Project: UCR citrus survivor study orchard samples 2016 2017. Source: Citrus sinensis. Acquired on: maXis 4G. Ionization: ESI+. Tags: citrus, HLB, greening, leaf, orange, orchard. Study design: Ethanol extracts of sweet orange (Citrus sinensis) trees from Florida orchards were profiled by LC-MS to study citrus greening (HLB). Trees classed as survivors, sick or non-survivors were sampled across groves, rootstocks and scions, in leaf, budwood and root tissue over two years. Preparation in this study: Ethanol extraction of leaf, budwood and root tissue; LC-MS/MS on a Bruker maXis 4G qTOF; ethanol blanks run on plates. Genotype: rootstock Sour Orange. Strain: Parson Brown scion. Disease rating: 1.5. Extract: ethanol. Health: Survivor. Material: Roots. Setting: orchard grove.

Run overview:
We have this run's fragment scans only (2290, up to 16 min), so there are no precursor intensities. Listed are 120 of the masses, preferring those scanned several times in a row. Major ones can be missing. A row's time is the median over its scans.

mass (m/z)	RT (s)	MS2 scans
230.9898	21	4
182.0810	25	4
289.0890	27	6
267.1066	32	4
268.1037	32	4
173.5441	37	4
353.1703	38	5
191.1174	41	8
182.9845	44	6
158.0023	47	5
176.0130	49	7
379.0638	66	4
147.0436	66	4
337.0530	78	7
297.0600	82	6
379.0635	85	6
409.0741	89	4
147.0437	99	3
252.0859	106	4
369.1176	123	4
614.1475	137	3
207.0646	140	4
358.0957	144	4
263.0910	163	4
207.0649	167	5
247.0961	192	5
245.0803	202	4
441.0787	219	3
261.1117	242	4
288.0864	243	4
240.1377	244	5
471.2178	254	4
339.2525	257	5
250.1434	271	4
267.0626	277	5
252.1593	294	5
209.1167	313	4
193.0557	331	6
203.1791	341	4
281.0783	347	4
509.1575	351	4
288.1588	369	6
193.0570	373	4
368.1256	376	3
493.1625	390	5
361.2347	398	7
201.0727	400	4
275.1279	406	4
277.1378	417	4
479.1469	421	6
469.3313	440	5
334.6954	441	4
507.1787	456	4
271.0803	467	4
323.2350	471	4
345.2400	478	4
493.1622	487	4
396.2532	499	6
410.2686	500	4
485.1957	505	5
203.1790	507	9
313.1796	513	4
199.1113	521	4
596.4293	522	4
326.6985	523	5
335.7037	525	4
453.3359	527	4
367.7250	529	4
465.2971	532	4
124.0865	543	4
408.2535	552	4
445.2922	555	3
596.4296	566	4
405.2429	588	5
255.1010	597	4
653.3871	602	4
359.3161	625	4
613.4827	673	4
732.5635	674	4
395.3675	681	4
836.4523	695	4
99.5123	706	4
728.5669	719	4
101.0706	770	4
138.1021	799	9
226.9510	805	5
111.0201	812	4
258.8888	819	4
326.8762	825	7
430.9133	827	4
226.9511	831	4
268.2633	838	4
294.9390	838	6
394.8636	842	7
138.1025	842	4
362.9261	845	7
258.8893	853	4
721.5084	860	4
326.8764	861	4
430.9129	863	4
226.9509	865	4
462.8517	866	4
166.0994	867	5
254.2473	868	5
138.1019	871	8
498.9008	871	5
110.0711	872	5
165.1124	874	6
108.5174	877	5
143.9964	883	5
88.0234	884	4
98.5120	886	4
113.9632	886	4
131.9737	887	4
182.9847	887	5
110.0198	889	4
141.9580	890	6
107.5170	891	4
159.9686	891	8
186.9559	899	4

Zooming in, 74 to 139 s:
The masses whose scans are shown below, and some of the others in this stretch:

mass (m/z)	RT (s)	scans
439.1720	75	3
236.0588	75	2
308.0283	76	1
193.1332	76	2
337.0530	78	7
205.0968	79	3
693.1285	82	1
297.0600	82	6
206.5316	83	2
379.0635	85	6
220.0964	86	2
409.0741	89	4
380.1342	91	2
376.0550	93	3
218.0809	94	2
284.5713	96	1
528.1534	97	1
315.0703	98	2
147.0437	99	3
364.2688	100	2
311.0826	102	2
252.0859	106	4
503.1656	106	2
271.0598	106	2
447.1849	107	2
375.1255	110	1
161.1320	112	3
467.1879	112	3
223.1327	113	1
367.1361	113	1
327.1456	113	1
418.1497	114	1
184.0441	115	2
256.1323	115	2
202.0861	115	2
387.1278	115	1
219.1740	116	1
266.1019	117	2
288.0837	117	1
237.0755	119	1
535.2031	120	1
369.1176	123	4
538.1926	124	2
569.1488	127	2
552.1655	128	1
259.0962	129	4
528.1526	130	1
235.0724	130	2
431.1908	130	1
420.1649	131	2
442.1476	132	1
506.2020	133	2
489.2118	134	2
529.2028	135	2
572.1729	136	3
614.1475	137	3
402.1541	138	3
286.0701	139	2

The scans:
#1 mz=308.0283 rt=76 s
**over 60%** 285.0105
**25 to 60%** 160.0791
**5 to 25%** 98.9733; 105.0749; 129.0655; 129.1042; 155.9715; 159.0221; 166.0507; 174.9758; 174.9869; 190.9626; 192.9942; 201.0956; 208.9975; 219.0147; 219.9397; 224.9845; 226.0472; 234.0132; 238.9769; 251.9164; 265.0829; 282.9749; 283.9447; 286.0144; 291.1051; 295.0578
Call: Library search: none. No confident formula. Low-mass fragments fit 129.0655 C5H9N2O2+.

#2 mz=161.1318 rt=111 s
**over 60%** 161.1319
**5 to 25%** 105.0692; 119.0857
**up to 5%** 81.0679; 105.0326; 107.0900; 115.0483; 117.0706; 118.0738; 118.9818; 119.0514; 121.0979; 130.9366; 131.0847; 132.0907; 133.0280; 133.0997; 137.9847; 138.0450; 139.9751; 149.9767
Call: The ion is C12H17+. A better scan would help confirm this. (p = 0.95).
Peaks:
  161.1319 C12H17+ precursor
  131.0847 C10H11+
  119.0857 C9H11+
  117.0706 C9H9+
  105.0692 C8H9+
Chance of each structure for C12H18O [M+H-H2O]+:
  1-ethenyl-2-methyl-5-prop-1-en-2-ylcyclohex-2-en-1-ol, C=CC1(O)CC(C(=C)C)CC=C1C, p=9%
  CC1(C)C2CC=C(C3(O)CC3)C1C2, p=6%
  other, p=85%

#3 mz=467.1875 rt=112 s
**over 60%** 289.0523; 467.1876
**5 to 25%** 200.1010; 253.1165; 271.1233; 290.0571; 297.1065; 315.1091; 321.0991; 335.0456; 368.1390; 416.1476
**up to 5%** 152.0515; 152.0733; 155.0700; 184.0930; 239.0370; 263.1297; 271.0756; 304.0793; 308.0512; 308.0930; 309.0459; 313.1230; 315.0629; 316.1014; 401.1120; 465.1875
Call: Ion formula probably C21H32NaO10+. A better scan would help confirm this. (p = 0.79).
Peaks:
  467.1876 C21H32NaO10+ precursor
  289.0523 C9H14NaO9+
  239.0370 C5H12NaO9+
  155.0700 C8H11O3+

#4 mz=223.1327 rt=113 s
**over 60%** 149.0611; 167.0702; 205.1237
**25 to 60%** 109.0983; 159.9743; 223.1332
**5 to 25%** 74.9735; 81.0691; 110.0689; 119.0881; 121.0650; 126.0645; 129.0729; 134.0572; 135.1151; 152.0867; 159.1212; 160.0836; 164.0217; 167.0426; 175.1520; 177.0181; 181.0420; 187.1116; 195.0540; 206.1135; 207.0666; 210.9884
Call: The ion is C13H19O3+. Some main peaks are unassigned, so the spectrum may be mixed.

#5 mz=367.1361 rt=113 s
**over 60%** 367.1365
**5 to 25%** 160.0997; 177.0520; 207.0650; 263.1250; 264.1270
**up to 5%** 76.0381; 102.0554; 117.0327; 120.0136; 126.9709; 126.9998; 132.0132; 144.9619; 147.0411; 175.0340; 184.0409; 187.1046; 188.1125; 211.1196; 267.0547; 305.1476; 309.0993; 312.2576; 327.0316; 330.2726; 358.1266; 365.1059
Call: Ion formula probably C16H24NaO8+. A better scan would help confirm this.

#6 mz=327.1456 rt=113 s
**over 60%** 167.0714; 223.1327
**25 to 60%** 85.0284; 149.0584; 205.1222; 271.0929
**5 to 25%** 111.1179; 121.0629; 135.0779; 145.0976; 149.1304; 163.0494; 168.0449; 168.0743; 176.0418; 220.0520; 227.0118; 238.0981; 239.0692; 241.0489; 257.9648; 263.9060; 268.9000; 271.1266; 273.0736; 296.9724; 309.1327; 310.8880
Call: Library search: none. No confident formula. Low-mass fragments fit 85.0284 C4H5O2+.

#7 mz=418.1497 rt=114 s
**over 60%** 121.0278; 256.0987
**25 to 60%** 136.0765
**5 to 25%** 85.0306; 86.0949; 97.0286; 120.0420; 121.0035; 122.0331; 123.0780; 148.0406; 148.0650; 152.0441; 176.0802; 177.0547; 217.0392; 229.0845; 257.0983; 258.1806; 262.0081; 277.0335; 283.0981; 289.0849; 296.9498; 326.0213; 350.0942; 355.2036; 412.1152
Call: Ion formula probably C21H24NO8+. (p = 0.61).
Peaks:
  289.0849 C19H13O3+
  277.0335 C13H9O7+
  177.0547 C10H9O3+
  136.0765 C8H10NO+
  121.0278 C7H5O2+
  97.0286 C5H5O2+

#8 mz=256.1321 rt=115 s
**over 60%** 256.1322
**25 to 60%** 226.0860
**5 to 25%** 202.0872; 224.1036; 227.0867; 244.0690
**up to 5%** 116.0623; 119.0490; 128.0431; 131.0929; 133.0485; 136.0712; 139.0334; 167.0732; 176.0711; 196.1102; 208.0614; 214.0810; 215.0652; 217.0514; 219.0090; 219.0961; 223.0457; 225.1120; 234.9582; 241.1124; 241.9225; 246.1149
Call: Ion formula probably C16H18NO2+. (p = 0.60).
Peaks:
  256.1322 C16H18NO2+ precursor
  226.0860 C14H12NO2+
  176.0711 C10H10NO2+
  167.0732 C12H9N+•
  119.0490 C8H7O+
Chance of each structure for C16H17NO2 [M+H]+:
  Carbazomycin A, COc1c(C)c(C)c2[nH]c3ccccc3c2c1OC, p=14%
  other, p=86%

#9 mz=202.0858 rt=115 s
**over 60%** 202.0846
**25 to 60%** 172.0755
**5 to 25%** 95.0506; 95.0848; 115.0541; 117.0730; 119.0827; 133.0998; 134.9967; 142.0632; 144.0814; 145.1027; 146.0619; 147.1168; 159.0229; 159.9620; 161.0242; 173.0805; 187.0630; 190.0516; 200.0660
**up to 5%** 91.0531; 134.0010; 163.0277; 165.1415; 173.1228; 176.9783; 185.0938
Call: Ion formula probably C12H12NO2+.

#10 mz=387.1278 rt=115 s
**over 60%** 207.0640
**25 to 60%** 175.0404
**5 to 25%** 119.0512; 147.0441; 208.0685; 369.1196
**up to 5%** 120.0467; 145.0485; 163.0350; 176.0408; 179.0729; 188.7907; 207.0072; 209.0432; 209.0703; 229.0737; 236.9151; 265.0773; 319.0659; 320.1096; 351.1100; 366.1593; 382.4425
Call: Ion C17H23O10+, likely [M+H]+ of C17H22O10; structure open. A better scan would help confirm this. (p = 0.78).
Peaks:
  207.0640 C11H11O4+
  147.0441 C9H7O2+

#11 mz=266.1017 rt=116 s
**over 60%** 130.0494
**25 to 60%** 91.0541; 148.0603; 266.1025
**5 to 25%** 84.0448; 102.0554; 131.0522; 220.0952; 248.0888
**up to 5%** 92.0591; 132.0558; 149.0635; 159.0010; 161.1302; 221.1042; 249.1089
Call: [M+H]+ of N-Phenylacetylglutamic acid (C13H15NO5); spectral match. O=C(O)CCC(NC(=O)Cc1ccccc1)C(=O)O. Compound class: Organic acids and derivatives / Carboxylic acids and derivatives.
Peaks:
  266.1025 C13H16NO5+ precursor
  148.0603 C5H10NO4+ (piece *NC(CCC(=O)O)C(=O)O)
  130.0494 C5H8NO3+
  102.0554 C4H8NO2+
  91.0541 C7H7+ benzyl/tropylium
  84.0448 C4H6NO+

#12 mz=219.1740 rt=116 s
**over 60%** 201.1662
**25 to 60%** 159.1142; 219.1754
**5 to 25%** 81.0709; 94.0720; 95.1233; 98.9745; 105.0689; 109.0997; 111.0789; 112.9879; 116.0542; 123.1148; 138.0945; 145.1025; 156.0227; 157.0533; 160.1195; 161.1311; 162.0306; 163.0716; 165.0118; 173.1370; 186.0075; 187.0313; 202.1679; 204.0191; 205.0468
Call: The ion is C15H23O+.

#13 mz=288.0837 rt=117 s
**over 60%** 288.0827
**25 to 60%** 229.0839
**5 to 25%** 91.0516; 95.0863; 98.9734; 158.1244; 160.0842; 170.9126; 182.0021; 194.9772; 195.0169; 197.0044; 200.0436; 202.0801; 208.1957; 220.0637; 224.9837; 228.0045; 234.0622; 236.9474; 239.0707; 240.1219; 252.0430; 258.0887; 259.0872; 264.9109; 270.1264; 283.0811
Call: Comes out with scan 11, and together they fit one molecule, C13H15NO5, as [M+H]+ there and [M+Na]+ here. That would make the ion C13H15NNaO5+.

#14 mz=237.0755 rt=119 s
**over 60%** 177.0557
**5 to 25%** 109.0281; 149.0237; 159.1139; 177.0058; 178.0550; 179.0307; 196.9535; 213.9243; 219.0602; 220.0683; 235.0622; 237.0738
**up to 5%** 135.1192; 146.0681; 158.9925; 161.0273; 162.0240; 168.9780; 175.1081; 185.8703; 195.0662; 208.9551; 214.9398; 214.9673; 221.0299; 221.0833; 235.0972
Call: The ion is C12H13O5+. A better scan would help confirm this.

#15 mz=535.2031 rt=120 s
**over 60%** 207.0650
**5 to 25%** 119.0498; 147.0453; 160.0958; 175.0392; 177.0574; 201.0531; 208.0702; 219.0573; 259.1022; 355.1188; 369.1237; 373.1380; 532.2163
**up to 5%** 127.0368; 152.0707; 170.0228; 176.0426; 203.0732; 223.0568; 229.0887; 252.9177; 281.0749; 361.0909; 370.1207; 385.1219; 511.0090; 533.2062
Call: Ion formula probably C23H35O14+. (p = 0.81).
Peaks:
  355.1188 C20H19O6+
  259.1022 C8H19O9+
  207.0650 C11H11O4+
  175.0392 C10H7O3+
  119.0498 C8H7O+

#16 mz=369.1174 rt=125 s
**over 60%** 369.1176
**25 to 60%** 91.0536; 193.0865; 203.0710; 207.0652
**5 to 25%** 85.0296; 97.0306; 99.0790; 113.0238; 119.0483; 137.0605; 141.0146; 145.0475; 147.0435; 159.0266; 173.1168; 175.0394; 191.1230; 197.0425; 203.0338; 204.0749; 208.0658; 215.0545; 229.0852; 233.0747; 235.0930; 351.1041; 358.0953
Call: Ion C17H21O9+, likely [M+H]+ of C17H20O9; structure open. (p = 0.77).
Peaks:
  369.1176 C17H21O9+ precursor
  229.0852 C14H13O3+
  215.0545 C9H11O6+
  207.0652 C11H11O4+
  203.0710 C12H11O3+
  203.0338 C11H7O4+
  193.0865 C11H13O3+
  175.0394 C10H7O3+
  173.1168 C9H17O3+
  147.0435 C9H7O2+
  137.0605 C8H9O2+
  119.0483 C8H7O+
  113.0238 C5H5O3+
  91.0536 C7H7+

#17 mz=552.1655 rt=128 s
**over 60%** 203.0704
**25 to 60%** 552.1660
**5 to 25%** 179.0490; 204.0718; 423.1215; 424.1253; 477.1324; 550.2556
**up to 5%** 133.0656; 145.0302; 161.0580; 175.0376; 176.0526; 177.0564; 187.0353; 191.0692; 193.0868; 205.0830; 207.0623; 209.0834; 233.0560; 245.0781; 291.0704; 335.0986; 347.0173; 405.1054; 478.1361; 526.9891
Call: Ion C24H30N3O10S+, likely [M+H]+ of C24H29N3O10S; structure open. (p = 0.84).
Peaks:
  552.1660 C24H30N3O10S+ precursor
  477.1324 C22H25N2O8S+
  423.1215 C19H23N2O7S+
  233.0560 C11H9N2O4+
  203.0704 C12H11O3+
Chance of each structure for C24H29N3O10S [M+H]+:
  CC1(C)Oc2ccc3ccc(=O)oc3c2C(SCC(NC(=O)CCC(N)C(=O)O)C(=O)NCC(=O)O)C1O (in silico), p=16%
  other, p=84%

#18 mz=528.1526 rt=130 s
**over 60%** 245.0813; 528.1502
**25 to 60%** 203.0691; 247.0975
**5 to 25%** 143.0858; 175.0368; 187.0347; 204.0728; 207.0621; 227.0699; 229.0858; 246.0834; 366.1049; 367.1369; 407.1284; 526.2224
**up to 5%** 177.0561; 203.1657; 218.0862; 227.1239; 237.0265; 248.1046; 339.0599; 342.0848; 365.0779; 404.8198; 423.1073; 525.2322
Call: Ion formula probably C23H30NO11S+. (p = 0.80).
Peaks:
  528.1502 C23H30NO11S+ precursor
  342.0848 C11H20NO9S+
  245.0813 C14H13O4+
  229.0858 C14H13O3+
  227.0699 C14H11O3+
  203.0691 C12H11O3+
  143.0858 C11H11+

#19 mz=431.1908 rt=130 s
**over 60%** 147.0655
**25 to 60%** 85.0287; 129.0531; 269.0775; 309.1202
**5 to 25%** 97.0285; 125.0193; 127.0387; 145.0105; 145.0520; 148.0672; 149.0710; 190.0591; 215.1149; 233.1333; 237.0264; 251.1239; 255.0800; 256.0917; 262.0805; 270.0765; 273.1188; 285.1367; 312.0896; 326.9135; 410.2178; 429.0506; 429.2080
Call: Ion formula probably C20H31O10+. A better scan would help confirm this. (p = 0.80).
Peaks:
  273.1188 C9H21O9+
  147.0655 C6H11O4+
  127.0387 C6H7O3+
  97.0285 C5H5O2+
  85.0287 C4H5O2+

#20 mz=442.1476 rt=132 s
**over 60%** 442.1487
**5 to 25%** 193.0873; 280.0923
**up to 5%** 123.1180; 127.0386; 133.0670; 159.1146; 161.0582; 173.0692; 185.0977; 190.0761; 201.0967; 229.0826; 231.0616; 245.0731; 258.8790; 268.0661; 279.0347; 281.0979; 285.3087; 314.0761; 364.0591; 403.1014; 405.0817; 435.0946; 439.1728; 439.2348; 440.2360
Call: The ion is C21H25NNaO8+. Another ion of the same compound would help confirm this.

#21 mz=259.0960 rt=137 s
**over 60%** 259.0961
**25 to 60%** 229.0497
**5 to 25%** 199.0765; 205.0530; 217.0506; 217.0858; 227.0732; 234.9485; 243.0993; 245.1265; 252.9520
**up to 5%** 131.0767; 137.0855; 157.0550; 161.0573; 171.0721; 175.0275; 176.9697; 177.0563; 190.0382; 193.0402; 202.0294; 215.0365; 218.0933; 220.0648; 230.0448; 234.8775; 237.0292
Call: The ion is C15H15O4+.

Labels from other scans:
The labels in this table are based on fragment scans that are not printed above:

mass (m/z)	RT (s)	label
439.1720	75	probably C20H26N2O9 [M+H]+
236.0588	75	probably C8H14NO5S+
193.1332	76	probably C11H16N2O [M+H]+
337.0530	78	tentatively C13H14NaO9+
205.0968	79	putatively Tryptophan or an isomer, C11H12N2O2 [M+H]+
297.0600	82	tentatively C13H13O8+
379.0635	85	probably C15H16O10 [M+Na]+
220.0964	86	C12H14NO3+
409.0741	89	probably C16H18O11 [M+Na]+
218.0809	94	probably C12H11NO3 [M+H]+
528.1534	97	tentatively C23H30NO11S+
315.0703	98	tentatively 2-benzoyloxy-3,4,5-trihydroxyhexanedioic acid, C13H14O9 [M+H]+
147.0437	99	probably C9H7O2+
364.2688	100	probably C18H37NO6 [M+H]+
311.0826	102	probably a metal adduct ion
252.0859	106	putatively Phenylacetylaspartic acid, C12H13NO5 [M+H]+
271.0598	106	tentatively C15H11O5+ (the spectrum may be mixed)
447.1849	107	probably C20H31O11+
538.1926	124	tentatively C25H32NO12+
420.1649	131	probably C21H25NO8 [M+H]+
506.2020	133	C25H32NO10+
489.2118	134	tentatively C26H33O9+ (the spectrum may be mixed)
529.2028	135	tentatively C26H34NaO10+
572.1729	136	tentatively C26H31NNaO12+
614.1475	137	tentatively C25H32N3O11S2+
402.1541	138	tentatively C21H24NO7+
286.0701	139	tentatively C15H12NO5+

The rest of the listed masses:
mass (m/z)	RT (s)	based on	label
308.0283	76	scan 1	unlabelled
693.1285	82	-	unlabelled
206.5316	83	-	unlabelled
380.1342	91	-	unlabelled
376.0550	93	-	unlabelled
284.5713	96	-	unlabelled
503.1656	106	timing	probably [2M+H]+ of the molecule that gives 252.0859 (putatively Phenylacetylaspartic acid)
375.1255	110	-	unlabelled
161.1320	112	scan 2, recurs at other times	probably C12H17+ (perhaps background, or a peak's tail)
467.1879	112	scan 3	tentatively C21H32NaO10+
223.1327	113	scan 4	probably C13H19O3+ (the spectrum may be mixed)
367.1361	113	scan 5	tentatively C16H24NaO8+
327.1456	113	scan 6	unlabelled
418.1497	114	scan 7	tentatively C21H24NO8+
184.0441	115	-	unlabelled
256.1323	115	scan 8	tentatively C16H18NO2+
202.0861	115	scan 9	tentatively C12H12NO2+
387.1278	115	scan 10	probably C17H22O10 [M+H]+
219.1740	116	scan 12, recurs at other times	probably C15H23O+ (perhaps background, or a peak's tail)
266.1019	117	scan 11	putatively N-Phenylacetylglutamic acid, C13H15NO5 [M+H]+
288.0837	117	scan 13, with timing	probably [M+Na]+ of the molecule that gives 266.1019 (putatively N-Phenylacetylglutamic acid)
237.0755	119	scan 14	probably C12H13O5+
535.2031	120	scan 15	tentatively C23H35O14+
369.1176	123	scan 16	probably C17H20O9 [M+H]+
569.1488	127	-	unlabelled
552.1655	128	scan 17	probably C24H29N3O10S [M+H]+
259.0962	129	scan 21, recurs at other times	probably C15H15O4+ (perhaps background, or a peak's tail)
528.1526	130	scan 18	tentatively C23H30NO11S+
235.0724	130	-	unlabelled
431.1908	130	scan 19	tentatively C20H31O10+
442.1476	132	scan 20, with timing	probably [M+Na]+ of the molecule that gives 420.1649 (C21H25NO8)

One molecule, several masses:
- At 106 s, 2 masses probably come from one molecule, putatively Phenylacetylaspartic acid (C12H13NO5): 252.0859 [M+H]+ and 503.1656 [2M+H]+.
- At 117 s, 2 masses probably come from one molecule, putatively N-Phenylacetylglutamic acid (C13H15NO5): 266.1019 [M+H]+ and 288.0837 [M+Na]+.
- At 131 s, 2 masses probably come from one molecule, C21H25NO8: 420.1649 [M+H]+ and 442.1476 [M+Na]+.